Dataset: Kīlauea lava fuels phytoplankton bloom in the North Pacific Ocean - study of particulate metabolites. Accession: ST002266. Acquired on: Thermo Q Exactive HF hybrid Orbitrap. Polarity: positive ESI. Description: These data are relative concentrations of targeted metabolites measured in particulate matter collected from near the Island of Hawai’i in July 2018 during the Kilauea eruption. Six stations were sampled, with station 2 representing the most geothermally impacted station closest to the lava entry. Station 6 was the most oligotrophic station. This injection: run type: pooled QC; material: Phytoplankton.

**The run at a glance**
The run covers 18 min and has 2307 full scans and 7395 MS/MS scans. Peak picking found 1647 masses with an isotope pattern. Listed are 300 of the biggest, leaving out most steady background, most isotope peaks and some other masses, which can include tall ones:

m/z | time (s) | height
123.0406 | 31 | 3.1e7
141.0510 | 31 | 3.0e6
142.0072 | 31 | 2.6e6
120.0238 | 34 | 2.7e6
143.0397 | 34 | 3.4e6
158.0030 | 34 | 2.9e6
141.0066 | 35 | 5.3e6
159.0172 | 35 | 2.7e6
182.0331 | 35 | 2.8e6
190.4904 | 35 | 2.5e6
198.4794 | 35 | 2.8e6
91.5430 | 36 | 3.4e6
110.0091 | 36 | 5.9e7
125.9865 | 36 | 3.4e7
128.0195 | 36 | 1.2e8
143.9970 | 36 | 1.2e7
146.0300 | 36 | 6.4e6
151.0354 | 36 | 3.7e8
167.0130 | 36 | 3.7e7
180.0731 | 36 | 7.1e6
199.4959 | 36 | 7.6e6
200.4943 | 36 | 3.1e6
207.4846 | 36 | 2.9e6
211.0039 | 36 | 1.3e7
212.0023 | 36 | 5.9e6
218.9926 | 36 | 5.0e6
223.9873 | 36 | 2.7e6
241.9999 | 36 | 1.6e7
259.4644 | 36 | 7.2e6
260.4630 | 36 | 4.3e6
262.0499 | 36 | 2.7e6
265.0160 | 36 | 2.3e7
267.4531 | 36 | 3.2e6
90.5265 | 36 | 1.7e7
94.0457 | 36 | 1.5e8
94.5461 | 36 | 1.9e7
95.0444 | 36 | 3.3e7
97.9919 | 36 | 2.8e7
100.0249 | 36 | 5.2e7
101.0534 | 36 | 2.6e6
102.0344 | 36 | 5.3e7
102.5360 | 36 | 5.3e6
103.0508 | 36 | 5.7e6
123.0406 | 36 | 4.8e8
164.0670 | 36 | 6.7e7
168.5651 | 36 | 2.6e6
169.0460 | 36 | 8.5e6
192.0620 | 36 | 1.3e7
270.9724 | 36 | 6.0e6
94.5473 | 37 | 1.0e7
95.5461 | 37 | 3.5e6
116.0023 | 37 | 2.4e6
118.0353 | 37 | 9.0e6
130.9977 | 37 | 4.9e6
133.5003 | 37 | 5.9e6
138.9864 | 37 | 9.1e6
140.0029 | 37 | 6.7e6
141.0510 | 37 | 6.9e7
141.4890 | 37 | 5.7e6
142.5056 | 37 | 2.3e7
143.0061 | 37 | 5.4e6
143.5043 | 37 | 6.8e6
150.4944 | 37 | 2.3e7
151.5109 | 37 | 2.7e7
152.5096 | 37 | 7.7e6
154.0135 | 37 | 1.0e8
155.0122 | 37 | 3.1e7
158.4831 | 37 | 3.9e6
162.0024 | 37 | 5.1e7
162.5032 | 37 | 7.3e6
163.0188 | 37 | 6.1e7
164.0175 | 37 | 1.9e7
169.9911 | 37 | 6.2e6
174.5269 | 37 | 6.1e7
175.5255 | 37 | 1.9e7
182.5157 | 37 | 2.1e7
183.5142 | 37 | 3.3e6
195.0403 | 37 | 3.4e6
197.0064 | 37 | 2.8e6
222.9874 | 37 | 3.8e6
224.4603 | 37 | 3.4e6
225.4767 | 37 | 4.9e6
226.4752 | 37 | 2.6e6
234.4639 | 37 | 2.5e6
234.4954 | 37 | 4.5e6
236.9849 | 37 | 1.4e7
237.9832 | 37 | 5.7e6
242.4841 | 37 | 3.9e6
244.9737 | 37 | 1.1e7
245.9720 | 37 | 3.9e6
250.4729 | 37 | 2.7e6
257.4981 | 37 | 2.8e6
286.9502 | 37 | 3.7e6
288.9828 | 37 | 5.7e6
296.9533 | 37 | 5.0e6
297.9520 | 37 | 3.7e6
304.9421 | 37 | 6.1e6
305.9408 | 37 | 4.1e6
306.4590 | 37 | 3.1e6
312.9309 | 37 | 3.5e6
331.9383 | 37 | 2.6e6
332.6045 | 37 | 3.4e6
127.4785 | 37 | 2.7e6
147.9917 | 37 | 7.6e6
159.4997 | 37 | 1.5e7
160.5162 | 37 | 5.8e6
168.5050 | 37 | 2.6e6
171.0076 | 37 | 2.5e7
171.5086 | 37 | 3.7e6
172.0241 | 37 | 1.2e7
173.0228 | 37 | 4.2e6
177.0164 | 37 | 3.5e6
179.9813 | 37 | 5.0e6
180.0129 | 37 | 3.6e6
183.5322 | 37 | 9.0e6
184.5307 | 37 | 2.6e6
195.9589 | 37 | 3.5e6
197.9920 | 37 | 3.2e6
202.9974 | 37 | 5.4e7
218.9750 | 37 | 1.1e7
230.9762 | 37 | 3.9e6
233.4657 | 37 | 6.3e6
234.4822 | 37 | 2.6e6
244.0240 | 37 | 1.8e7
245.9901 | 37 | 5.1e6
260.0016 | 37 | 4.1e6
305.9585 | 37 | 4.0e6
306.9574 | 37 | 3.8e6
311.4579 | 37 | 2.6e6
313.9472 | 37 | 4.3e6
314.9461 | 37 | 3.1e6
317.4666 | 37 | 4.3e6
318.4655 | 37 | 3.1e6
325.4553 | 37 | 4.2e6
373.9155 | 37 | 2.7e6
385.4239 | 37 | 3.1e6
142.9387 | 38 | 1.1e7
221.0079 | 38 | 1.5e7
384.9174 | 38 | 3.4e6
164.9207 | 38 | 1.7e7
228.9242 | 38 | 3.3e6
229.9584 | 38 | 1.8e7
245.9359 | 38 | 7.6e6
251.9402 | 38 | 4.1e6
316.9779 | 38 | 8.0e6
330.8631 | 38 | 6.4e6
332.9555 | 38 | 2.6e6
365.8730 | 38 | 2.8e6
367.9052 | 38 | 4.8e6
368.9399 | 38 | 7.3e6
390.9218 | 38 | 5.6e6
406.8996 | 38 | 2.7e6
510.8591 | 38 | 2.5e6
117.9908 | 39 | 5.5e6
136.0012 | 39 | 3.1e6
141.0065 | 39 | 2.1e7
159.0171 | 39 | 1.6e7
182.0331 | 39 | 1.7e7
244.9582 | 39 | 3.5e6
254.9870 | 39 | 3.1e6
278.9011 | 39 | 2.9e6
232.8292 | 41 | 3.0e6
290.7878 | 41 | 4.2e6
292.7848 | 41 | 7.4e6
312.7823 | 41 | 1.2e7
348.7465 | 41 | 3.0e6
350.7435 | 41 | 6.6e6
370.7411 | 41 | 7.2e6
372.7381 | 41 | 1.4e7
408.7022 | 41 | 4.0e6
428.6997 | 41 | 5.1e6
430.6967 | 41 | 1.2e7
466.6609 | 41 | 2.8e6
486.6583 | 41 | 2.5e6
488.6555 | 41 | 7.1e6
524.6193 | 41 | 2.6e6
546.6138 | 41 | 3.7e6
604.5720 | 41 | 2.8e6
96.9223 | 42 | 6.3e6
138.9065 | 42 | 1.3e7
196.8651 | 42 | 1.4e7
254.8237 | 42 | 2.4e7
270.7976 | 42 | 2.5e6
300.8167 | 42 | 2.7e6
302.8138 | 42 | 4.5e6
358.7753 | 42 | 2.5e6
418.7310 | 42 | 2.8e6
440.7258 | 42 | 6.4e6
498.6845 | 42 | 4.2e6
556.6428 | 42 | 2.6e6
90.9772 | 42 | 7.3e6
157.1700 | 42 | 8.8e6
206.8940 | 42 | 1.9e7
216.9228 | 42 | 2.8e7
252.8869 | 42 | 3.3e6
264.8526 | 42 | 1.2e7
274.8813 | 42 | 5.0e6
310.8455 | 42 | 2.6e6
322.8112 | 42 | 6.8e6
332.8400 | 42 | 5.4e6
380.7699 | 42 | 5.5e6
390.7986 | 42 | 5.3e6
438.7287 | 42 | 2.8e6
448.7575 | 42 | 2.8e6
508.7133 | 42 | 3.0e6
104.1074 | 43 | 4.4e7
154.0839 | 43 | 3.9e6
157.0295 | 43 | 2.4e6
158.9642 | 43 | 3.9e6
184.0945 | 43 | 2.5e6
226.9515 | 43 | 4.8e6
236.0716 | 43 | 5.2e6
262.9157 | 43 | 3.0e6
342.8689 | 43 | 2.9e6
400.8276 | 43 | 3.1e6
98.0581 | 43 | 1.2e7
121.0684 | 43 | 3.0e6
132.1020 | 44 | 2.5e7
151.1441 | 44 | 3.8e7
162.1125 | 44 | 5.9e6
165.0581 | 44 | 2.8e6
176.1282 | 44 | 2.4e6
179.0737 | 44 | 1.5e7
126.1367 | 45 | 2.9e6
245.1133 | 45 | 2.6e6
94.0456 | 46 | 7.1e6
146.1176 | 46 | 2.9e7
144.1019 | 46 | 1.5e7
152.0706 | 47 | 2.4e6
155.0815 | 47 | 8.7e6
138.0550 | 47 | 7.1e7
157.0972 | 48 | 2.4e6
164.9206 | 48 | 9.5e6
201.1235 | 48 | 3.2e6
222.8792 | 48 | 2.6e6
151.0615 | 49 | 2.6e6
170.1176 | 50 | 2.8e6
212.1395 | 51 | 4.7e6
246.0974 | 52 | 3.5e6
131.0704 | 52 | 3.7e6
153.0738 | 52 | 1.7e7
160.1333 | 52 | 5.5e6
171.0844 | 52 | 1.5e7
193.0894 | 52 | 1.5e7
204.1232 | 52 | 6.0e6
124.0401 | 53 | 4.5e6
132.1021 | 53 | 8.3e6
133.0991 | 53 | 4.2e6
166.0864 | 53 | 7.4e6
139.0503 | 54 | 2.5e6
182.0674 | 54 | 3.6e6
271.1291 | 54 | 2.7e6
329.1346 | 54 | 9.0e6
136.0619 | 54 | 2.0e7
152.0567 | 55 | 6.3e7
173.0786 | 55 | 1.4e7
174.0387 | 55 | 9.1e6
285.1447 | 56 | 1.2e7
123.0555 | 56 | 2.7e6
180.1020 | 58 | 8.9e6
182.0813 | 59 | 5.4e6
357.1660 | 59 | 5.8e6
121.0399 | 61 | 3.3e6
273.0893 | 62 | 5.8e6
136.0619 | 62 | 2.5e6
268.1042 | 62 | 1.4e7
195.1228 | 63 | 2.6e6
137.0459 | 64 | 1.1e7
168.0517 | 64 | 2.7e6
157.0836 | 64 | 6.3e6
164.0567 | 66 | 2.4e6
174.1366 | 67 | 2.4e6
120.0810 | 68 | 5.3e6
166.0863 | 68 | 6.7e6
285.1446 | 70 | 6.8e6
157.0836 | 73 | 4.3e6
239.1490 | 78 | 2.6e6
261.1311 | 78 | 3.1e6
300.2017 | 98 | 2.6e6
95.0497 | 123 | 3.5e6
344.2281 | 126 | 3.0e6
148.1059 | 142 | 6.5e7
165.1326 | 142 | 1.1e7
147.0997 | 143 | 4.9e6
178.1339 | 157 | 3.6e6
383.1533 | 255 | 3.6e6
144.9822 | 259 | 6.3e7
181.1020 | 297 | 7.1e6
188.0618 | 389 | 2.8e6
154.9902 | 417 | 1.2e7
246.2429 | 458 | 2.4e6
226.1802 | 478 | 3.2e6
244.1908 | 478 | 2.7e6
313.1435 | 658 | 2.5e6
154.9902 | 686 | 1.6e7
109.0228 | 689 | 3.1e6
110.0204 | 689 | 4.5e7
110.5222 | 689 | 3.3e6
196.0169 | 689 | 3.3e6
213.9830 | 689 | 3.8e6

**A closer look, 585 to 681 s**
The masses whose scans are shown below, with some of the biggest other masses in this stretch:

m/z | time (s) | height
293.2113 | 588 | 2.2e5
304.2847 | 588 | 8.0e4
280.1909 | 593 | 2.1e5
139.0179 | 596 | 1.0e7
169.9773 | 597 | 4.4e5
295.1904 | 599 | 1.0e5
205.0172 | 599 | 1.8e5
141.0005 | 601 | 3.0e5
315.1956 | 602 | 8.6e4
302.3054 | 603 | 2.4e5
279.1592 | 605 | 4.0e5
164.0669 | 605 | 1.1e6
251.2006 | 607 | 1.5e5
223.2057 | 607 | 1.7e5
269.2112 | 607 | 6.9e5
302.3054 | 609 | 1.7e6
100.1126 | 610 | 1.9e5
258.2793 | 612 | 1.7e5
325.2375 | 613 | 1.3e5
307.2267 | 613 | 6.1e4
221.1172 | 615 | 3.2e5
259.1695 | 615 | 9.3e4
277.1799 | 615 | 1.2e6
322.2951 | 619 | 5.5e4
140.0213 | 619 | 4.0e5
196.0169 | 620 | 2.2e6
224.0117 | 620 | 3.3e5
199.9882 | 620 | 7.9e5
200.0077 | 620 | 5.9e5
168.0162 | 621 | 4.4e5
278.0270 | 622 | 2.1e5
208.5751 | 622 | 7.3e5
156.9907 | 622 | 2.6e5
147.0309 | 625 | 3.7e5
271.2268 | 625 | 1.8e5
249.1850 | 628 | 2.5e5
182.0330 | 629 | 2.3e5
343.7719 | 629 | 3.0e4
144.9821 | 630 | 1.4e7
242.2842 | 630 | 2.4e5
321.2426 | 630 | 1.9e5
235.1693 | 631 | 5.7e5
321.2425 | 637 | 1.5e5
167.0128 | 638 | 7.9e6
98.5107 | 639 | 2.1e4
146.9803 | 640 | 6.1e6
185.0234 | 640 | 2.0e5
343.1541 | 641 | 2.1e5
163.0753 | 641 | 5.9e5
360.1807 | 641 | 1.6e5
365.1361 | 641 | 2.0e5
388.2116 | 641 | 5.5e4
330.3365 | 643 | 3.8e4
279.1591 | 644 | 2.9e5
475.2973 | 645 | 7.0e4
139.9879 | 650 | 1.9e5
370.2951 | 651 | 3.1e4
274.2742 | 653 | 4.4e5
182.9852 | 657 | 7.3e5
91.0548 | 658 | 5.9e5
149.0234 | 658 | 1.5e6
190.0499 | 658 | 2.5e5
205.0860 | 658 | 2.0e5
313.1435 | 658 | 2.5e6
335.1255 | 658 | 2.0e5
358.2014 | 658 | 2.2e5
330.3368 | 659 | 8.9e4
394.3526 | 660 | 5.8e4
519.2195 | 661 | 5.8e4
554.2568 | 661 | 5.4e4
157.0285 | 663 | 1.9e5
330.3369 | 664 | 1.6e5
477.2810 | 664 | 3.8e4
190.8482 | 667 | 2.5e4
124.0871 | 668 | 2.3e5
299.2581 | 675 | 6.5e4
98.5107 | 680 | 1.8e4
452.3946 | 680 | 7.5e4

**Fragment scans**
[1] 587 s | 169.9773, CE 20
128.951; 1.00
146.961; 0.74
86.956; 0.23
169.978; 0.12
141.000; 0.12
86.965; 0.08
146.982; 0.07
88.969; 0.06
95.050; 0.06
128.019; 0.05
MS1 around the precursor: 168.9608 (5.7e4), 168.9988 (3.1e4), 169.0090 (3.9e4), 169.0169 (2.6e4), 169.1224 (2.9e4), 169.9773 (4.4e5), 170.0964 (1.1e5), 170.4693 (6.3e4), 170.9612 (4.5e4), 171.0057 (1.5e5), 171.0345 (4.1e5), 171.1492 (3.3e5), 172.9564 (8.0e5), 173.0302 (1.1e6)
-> Reads as inorganic or metal-containing ion. Estimated probability 0.80.

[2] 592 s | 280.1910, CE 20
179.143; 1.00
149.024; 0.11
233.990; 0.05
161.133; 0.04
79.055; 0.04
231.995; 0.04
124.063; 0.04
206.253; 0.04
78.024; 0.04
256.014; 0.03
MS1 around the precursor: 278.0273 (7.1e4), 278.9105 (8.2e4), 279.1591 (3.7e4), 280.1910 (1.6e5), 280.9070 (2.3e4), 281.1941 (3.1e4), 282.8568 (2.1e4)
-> Ion formula C16H26NO3+; adduct and structure open. Estimated probability 0.94.
Peak assignments:
  179.143: C12H19O+
  149.024: C8H5O3+

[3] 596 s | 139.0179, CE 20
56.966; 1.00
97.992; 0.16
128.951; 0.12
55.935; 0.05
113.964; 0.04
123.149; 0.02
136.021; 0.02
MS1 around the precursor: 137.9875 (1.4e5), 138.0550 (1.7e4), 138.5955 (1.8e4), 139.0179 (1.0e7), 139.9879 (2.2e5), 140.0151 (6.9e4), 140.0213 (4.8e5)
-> Reads as inorganic or metal-containing ion. Estimated probability 0.80.

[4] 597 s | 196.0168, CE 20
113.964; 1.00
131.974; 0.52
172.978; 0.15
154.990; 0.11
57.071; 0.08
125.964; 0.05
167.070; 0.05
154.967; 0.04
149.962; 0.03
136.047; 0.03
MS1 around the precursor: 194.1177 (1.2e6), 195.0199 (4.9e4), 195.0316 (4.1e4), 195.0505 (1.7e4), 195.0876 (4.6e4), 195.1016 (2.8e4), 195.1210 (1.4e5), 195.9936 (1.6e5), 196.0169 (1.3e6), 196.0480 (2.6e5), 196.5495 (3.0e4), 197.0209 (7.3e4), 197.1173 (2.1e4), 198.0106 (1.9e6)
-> Reads as inorganic or metal-containing ion. Estimated probability 0.80.

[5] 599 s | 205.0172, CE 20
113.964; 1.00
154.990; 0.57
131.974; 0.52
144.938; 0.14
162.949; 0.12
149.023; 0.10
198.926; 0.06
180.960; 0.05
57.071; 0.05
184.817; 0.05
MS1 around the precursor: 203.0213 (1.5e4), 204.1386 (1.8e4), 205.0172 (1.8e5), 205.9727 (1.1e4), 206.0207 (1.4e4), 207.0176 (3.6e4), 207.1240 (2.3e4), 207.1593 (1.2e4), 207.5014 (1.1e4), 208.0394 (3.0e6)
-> Reads as inorganic or metal-containing ion. Estimated probability 0.80.

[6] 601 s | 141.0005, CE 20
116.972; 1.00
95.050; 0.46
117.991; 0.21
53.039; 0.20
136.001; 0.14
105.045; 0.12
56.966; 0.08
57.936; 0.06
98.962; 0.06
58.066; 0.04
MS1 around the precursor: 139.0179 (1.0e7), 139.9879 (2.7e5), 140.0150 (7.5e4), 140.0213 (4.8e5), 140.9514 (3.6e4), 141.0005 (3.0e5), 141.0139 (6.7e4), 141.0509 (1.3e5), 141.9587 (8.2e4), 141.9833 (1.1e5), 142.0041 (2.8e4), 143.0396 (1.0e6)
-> Ion formula C6H5O2S+; adduct and structure open. Some main peaks are unassigned, so the spectrum may be mixed. The spectrum may be mixed.

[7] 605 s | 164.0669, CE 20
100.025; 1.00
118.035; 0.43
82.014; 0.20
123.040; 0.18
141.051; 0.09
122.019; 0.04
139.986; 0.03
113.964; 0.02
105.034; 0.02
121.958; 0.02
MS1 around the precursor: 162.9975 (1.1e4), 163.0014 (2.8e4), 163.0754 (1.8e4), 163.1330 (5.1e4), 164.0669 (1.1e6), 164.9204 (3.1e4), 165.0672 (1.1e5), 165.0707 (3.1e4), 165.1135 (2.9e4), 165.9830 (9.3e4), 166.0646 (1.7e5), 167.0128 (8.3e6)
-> Likely magnesium adduct ion: MgC6H10N3O+. Estimated probability 0.56.

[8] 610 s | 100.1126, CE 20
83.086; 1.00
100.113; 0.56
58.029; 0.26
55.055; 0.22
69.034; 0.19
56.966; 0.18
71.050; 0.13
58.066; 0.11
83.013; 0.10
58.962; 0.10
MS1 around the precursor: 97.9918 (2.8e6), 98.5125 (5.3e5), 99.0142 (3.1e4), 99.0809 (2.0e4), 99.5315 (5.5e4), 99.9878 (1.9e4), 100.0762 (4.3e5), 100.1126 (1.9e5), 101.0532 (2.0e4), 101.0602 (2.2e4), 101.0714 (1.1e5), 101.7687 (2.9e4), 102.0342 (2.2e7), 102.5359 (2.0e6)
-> Precursor loses NH3 to 83.086. The spectrum may be mixed.

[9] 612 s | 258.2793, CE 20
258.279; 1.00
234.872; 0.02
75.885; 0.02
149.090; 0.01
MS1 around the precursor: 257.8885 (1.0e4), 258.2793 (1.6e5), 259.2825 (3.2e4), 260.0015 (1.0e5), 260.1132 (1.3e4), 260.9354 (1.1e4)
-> Ion formula probably C16H36NO+.

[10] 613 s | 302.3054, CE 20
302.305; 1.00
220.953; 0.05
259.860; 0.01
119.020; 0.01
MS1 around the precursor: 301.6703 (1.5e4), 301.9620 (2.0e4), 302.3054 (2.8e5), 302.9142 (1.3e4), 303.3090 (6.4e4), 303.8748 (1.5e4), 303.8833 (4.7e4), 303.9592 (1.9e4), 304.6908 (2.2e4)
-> Ion formula probably C18H40NO2+.

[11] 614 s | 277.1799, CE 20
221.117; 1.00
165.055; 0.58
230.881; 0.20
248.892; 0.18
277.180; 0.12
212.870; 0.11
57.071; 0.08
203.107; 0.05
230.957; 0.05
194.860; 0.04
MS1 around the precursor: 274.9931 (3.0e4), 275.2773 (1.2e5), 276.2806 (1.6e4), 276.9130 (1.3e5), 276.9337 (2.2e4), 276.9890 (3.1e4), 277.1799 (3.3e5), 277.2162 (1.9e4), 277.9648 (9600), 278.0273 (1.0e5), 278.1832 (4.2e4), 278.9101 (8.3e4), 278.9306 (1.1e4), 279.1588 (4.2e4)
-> Ion C17H25O3+, likely [M+H]+ of C17H24O3; structure open. Estimated probability 0.91.
Peak assignments:
  277.180: precursor
  221.117: C13H17O3+ loss of C4H8
  203.107: C13H15O2+ loss of C4H10O
  165.055: C9H9O3+
  57.071: C4H9+
Possible structures for C17H24O3 [M+H]+ (probability):
  1-(3,5-ditert-butyl-4-hydroxyphenyl)propane-1,2-dione, CC(=O)C(=O)c1cc(C(C)(C)C)c(O)c(C(C)(C)C)c1, p=9%
  CC(C)(C)C1=CC(=CC(=O)CO)C=C(C(C)(C)C)C1=O, p=3%
  not listed, p=88%

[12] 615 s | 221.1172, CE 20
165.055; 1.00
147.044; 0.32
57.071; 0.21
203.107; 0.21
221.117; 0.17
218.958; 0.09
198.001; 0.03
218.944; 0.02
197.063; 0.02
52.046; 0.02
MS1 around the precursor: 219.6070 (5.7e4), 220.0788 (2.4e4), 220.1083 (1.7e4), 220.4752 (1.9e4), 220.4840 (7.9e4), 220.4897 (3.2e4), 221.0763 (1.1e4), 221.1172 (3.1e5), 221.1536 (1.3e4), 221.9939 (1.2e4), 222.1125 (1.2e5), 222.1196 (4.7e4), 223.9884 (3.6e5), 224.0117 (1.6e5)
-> Ion C13H17O3+, likely [M+H]+ of C13H16O3; structure open. Estimated probability 0.97. Class: Cinnamic acids and derivatives.
Peak assignments:
  221.117: precursor
  203.107: C13H15O2+ loss of H2O
  165.055: C9H9O3+ loss of C4H8
  147.044: C9H7O2+ loss of C4H10O
  57.071: C4H9+
Possible structures for C13H16O3 [M+H]+ (probability):
  3-(3-tert-butyl-4-hydroxyphenyl)prop-2-enoic acid, CC(C)(C)c1cc(C=CC(=O)O)ccc1O, p=47%
  3-(4-butoxyphenyl)prop-2-enoic acid, CCCCOc1ccc(C=CC(=O)O)cc1, p=6%
  3-(5-tert-butyl-2-hydroxyphenyl)prop-2-enoic acid, CC(C)(C)c1ccc(O)c(C=CC(=O)O)c1, p=5%
  3-[4-(2-methylpropoxy)phenyl]prop-2-enoic acid, CC(C)COc1ccc(C=CC(=O)O)cc1, p=4%
  not listed, p=38%

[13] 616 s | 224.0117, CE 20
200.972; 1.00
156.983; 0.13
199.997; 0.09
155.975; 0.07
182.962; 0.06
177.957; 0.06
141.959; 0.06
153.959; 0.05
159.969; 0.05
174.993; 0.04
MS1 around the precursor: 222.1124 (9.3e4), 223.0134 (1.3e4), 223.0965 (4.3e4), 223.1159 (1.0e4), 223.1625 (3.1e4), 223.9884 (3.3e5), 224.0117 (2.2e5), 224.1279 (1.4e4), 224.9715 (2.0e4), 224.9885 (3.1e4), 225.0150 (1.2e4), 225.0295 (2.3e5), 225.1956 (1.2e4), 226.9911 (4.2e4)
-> Reads as inorganic or metal-containing ion. Estimated probability 0.80. The spectrum may be mixed.

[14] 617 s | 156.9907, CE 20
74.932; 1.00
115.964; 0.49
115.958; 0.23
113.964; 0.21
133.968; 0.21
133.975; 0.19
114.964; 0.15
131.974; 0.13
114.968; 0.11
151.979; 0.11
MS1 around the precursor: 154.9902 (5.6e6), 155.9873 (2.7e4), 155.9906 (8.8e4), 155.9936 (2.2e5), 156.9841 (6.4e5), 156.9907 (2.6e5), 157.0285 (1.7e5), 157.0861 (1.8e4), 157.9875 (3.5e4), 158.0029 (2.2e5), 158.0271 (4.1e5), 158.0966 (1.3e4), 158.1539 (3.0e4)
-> Reads as inorganic or metal-containing ion. Estimated probability 0.80. The spectrum may be mixed.

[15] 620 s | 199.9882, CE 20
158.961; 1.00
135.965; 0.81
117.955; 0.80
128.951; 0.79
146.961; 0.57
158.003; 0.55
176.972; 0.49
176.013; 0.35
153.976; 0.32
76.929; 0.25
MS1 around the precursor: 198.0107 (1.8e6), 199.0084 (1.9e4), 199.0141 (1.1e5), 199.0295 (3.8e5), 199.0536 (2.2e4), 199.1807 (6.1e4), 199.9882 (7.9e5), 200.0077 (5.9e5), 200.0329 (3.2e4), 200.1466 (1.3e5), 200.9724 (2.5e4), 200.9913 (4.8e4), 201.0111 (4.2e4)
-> Reads as inorganic or metal-containing ion. Estimated probability 0.65. The spectrum may be mixed.

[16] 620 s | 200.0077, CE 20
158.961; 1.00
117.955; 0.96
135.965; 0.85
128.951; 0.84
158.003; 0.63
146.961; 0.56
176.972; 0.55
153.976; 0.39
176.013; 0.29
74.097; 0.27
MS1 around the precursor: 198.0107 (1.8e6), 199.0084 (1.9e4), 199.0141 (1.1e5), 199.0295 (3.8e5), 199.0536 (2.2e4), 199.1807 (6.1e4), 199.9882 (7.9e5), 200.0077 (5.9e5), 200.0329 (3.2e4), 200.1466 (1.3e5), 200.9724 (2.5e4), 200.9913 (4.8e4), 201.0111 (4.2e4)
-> Reads as inorganic or metal-containing ion. Estimated probability 0.80. The spectrum may be mixed.

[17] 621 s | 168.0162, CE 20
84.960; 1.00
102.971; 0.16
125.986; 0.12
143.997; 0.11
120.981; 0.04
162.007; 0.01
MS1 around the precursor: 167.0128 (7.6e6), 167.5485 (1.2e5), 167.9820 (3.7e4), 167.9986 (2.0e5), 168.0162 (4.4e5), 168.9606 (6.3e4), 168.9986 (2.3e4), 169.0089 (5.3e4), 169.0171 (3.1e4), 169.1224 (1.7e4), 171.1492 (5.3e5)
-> Reads as inorganic or metal-containing ion. Estimated probability 0.80. The spectrum may be mixed.

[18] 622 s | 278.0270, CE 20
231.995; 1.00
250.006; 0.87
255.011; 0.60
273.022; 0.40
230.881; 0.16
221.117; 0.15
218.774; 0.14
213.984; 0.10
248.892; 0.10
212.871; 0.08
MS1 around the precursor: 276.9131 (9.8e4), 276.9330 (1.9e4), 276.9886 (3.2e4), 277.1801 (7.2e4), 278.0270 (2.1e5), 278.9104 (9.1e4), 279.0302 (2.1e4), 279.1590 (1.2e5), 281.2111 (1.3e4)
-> Reads as metal adduct ion. Estimated probability 0.59.

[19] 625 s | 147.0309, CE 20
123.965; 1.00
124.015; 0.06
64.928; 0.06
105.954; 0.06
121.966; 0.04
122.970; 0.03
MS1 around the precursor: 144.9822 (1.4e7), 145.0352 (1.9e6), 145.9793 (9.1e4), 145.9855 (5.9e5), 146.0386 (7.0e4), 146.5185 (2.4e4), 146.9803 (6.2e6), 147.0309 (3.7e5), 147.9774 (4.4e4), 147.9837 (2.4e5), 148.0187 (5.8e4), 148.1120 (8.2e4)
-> Reads as inorganic or metal-containing ion. Estimated probability 0.80. The spectrum may be mixed.

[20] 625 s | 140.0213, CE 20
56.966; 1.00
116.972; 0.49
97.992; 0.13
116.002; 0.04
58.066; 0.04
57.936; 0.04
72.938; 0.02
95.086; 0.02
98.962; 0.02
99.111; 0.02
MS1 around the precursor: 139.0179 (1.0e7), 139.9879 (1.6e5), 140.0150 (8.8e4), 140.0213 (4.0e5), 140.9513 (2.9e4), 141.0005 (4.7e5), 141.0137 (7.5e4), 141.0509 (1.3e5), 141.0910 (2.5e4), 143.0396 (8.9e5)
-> Reads as inorganic or metal-containing ion. Estimated probability 0.80.

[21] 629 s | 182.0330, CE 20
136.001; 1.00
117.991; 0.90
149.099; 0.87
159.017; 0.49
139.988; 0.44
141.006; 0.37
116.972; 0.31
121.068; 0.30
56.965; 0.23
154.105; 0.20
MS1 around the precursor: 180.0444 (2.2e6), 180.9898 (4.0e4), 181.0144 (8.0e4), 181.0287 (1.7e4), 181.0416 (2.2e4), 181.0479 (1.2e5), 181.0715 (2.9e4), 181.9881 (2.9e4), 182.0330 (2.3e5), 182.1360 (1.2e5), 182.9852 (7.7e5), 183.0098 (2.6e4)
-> No annotation. The spectrum may be mixed.

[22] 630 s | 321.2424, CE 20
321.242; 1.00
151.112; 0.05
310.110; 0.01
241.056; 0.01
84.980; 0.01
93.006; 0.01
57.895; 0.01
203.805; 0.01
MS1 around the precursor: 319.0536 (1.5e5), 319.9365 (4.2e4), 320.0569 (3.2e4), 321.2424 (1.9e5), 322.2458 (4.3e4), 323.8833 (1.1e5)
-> Ion C20H33O3+, likely [M+H]+ of C20H32O3; structure open.

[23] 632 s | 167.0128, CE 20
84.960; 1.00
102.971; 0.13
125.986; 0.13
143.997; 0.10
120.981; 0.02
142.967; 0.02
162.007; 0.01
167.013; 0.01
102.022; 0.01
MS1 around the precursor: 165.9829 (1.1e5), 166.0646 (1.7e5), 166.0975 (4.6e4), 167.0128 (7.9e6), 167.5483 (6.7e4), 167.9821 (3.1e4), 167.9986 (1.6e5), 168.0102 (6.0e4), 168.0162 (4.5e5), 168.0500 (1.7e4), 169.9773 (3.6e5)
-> Reads as inorganic or metal-containing ion. Estimated probability 0.80.

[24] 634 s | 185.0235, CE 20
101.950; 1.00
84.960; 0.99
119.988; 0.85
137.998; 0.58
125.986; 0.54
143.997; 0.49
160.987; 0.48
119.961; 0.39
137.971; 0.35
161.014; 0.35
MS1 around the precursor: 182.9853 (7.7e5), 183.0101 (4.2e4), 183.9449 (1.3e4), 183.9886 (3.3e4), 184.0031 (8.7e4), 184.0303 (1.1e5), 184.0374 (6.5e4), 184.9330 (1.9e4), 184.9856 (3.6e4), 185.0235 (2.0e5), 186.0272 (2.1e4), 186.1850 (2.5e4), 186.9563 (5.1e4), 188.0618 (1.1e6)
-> Reads as inorganic or metal-containing ion. Estimated probability 0.80.

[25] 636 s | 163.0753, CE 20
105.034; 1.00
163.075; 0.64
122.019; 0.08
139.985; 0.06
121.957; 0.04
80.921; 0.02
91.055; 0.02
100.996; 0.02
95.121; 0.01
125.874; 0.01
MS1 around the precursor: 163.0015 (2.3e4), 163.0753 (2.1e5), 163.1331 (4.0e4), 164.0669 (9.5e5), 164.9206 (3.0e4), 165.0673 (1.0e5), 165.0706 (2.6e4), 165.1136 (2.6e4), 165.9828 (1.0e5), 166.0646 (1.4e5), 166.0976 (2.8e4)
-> Ion formula probably C10H11O2+. Estimated probability 0.87.
Peak assignments:
  163.075: precursor
  105.034: C7H5O+ loss of C3H6O
Possible structures for C10H10O2 [M+H]+ (probability):
  1-hexa-1,3,5-triynoxybutan-2-ol, C#CC#CC#COCC(O)CC, p=20%
  Allyl benzoate, C=CCOC(=O)c1ccccc1, p=17%
  1-(7-methoxycyclohepta-1,3,4,6-tetraen-1-yl)ethanone, COC1=CC=C=CC=C1C(C)=O, p=15%
  not listed, p=48%

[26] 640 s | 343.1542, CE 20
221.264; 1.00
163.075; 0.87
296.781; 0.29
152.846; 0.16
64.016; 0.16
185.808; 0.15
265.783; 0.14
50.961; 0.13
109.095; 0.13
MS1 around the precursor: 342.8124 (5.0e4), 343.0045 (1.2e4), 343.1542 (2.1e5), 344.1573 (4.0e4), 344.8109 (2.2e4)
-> Ion formula probably C20H23O5+. Some main peaks are unassigned, so the spectrum may be mixed.

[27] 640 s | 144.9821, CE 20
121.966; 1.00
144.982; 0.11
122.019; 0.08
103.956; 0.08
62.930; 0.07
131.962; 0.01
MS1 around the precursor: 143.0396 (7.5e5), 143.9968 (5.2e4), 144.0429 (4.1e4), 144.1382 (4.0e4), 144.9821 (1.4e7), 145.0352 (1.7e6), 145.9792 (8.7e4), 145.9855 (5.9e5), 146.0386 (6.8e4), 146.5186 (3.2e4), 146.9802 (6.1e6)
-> Reads as inorganic or metal-containing ion. Estimated probability 0.80.

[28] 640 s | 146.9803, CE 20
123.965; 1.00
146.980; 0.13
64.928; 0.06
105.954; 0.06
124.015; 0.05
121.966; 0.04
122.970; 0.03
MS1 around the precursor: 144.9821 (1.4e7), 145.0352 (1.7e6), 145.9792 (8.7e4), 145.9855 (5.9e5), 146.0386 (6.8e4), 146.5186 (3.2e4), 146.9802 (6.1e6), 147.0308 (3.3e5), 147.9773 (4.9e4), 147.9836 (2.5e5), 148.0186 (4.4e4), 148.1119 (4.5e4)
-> Reads as inorganic or metal-containing ion. Estimated probability 0.80.

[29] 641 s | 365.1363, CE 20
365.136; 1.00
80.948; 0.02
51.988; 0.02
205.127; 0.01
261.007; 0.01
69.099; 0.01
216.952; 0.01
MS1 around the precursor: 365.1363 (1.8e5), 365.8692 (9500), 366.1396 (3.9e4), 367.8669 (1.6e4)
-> Elutes with scan 26, and the two masses fit one molecule, C20H22O5, as [M+H]+ there and [M+Na]+ here. That would make the ion C20H22NaO5+.

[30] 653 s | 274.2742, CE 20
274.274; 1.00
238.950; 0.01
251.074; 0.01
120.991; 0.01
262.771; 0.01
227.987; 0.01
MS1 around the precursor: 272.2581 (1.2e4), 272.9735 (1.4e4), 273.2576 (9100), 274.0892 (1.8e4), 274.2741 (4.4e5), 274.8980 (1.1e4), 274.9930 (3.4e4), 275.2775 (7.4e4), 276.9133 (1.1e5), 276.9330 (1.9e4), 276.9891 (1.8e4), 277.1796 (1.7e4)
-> Ion formula probably C16H36NO2+.

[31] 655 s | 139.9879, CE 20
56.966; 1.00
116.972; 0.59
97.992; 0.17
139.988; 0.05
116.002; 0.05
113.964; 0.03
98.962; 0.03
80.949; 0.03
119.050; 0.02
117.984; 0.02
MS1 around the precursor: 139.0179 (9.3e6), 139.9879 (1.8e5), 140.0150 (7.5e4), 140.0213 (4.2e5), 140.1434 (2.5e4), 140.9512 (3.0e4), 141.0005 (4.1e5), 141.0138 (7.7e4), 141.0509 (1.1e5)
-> Reads as inorganic or metal-containing ion. Estimated probability 0.80. The spectrum may be mixed.

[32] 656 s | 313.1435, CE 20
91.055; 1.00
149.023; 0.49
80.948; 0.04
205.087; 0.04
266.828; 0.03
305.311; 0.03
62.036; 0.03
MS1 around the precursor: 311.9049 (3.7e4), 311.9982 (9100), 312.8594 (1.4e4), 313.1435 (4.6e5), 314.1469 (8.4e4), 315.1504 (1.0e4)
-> [M+H]+ of C19H20O4: Benzyl butyl phthalate, CCCCOC(=O)c1ccccc1C(=O)OCc1ccccc1, or an isomer much like it. Estimated probability 0.96.
Peak assignments:
  149.023: C8H5O3+
  91.055: C7H7+

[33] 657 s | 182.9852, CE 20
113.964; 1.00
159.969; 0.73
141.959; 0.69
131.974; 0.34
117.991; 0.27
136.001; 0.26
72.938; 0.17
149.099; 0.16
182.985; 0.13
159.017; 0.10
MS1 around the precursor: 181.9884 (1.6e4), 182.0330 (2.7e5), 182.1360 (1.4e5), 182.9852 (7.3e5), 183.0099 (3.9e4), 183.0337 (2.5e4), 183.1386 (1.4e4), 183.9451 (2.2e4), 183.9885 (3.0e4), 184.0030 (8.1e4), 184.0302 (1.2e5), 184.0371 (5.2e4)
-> Reads as inorganic or metal-containing ion. Estimated probability 0.80.

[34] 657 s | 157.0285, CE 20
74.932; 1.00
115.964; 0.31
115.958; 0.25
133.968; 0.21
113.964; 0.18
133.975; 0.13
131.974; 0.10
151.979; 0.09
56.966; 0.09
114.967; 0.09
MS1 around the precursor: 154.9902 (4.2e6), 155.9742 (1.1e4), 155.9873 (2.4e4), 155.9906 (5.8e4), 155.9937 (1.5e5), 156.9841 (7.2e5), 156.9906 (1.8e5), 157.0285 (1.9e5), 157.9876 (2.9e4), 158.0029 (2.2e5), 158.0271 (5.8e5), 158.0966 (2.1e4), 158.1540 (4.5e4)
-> Reads as inorganic or metal-containing ion. Estimated probability 0.80. The spectrum may be mixed.

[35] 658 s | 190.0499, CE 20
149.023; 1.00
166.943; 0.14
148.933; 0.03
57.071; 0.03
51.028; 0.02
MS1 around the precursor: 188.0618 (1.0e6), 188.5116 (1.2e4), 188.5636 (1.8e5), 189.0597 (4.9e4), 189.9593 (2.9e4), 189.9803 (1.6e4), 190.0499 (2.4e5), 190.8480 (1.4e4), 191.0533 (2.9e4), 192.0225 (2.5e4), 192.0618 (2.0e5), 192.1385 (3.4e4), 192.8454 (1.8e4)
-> Ion formula probably C10H8NO3+. Estimated probability 0.81.
Peak assignments:
  149.023: C8H5O3+ loss of C2H3N

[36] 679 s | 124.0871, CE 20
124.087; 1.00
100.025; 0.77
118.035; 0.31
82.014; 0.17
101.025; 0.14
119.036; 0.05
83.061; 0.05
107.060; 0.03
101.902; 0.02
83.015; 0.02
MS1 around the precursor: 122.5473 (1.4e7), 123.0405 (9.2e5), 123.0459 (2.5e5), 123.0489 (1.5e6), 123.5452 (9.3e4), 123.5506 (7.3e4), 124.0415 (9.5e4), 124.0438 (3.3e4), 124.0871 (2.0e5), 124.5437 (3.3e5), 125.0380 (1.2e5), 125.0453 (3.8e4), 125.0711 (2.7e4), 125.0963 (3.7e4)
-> Ion formula C6H10N3+; adduct and structure open. Some main peaks are unassigned, so the spectrum may be mixed. The spectrum may be mixed.

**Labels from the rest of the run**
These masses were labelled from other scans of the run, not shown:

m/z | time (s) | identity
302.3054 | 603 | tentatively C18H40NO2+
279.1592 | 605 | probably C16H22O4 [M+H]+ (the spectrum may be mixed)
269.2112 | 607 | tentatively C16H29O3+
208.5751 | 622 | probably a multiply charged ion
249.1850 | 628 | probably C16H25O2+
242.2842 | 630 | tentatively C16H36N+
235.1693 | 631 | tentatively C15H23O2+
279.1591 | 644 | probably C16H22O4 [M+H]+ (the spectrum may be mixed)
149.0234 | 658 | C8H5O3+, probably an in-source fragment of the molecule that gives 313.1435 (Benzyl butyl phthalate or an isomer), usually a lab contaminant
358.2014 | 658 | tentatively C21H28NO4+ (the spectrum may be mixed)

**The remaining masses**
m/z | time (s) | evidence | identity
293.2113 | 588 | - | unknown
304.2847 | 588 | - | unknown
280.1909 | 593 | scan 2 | C16H26NO3+
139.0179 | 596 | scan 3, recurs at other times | probably an inorganic or metal-containing ion (perhaps background, or a peak's tail)
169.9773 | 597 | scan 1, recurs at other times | probably an inorganic or metal-containing ion (perhaps background, or a peak's tail)
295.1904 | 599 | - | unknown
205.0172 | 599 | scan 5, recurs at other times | probably an inorganic or metal-containing ion (perhaps background, or a peak's tail)
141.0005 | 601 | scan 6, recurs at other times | probably C6H5O2S+ (the spectrum may be mixed) (perhaps background, or a peak's tail)
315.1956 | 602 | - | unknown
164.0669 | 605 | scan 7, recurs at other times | probably a magnesium adduct ion (perhaps background, or a peak's tail)
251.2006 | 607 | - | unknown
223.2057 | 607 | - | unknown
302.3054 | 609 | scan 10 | tentatively C18H40NO2+
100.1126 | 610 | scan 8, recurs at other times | unknown (perhaps background, or a peak's tail)
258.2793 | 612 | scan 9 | tentatively C16H36NO+
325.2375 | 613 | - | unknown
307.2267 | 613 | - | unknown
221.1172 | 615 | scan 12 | probably C13H16O3 [M+H]+
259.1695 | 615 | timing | probably [M+H-H2O]+ of the molecule that gives 277.1799 (C17H24O3)
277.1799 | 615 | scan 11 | probably C17H24O3 [M+H]+
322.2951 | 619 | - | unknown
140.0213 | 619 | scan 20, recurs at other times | probably an inorganic or metal-containing ion (perhaps background, or a peak's tail)
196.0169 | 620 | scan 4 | probably an inorganic or metal-containing ion
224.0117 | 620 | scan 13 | probably an inorganic or metal-containing ion
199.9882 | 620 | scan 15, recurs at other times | probably an inorganic or metal-containing ion (perhaps background, or a peak's tail)
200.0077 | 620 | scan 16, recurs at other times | probably an inorganic or metal-containing ion (perhaps background, or a peak's tail)
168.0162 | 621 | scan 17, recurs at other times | probably an inorganic or metal-containing ion (perhaps background, or a peak's tail)
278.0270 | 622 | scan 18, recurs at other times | probably a metal adduct ion (perhaps background, or a peak's tail)
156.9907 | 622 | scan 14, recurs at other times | probably an inorganic or metal-containing ion (perhaps background, or a peak's tail)
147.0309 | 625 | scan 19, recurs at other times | probably an inorganic or metal-containing ion (perhaps background, or a peak's tail)
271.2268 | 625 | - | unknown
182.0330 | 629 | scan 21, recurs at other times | unknown (perhaps background, or a peak's tail)
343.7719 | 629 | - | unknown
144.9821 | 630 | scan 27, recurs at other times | probably an inorganic or metal-containing ion (perhaps background, or a peak's tail)
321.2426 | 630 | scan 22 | probably C20H32O3 [M+H]+
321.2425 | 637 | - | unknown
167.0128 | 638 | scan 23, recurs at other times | probably an inorganic or metal-containing ion (perhaps background, or a peak's tail)
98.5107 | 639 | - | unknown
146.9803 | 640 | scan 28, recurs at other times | probably an inorganic or metal-containing ion (perhaps background, or a peak's tail)
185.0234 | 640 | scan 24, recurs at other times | probably an inorganic or metal-containing ion (perhaps background, or a peak's tail)
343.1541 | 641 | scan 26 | tentatively C20H23O5+ (the spectrum may be mixed), which with 365.1361 and 360.1807 fits [M+H]+ of C20H22O5
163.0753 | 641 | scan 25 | tentatively C10H11O2+
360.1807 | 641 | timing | probably [M+NH4]+ of the molecule that gives 343.1541 (tentatively C20H22O5)
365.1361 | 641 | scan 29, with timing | probably [M+Na]+ of the molecule that gives 343.1541 (tentatively C20H22O5)
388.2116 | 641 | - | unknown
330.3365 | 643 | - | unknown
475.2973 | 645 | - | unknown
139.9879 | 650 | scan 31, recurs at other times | probably an inorganic or metal-containing ion (perhaps background, or a peak's tail)
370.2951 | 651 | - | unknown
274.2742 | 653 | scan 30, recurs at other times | tentatively C16H36NO2+ (perhaps background, or a peak's tail)
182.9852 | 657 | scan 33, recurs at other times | probably an inorganic or metal-containing ion (perhaps background, or a peak's tail)
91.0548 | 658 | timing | probably an in-source fragment of the molecule that gives 313.1435 (Benzyl butyl phthalate or an isomer), usually a lab contaminant
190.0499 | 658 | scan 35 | tentatively C10H8NO3+
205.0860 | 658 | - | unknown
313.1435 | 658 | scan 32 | Benzyl butyl phthalate or an isomer, C19H20O4 [M+H]+, usually a lab contaminant
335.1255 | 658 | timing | probably [M+Na]+ of the molecule that gives 313.1435 (Benzyl butyl phthalate or an isomer), usually a lab contaminant
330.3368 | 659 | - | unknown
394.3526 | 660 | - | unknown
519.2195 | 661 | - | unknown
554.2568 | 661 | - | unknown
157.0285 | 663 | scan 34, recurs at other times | probably an inorganic or metal-containing ion (perhaps background, or a peak's tail)
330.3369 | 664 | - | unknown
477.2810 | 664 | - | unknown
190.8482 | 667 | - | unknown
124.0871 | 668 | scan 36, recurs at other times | probably C6H10N3+ (the spectrum may be mixed) (perhaps background, or a peak's tail)
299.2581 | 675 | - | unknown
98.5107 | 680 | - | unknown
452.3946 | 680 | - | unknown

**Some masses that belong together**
- At 615 s, 2 masses probably come from one molecule, C17H24O3: 277.1799 [M+H]+ and 259.1695 [M+H-H2O]+.
- At 641 s, 3 masses probably come from one molecule, C20H22O5: 343.1541 [M+H]+, 365.1361 [M+Na]+ and 360.1807 [M+NH4]+.
- At 658 s, 4 masses probably come from one molecule, Benzyl butyl phthalate or an isomer (C19H20O4), usually a lab contaminant: 313.1435 [M+H]+, 335.1255 [M+Na]+, 91.0548 fragment and 149.0234 fragment.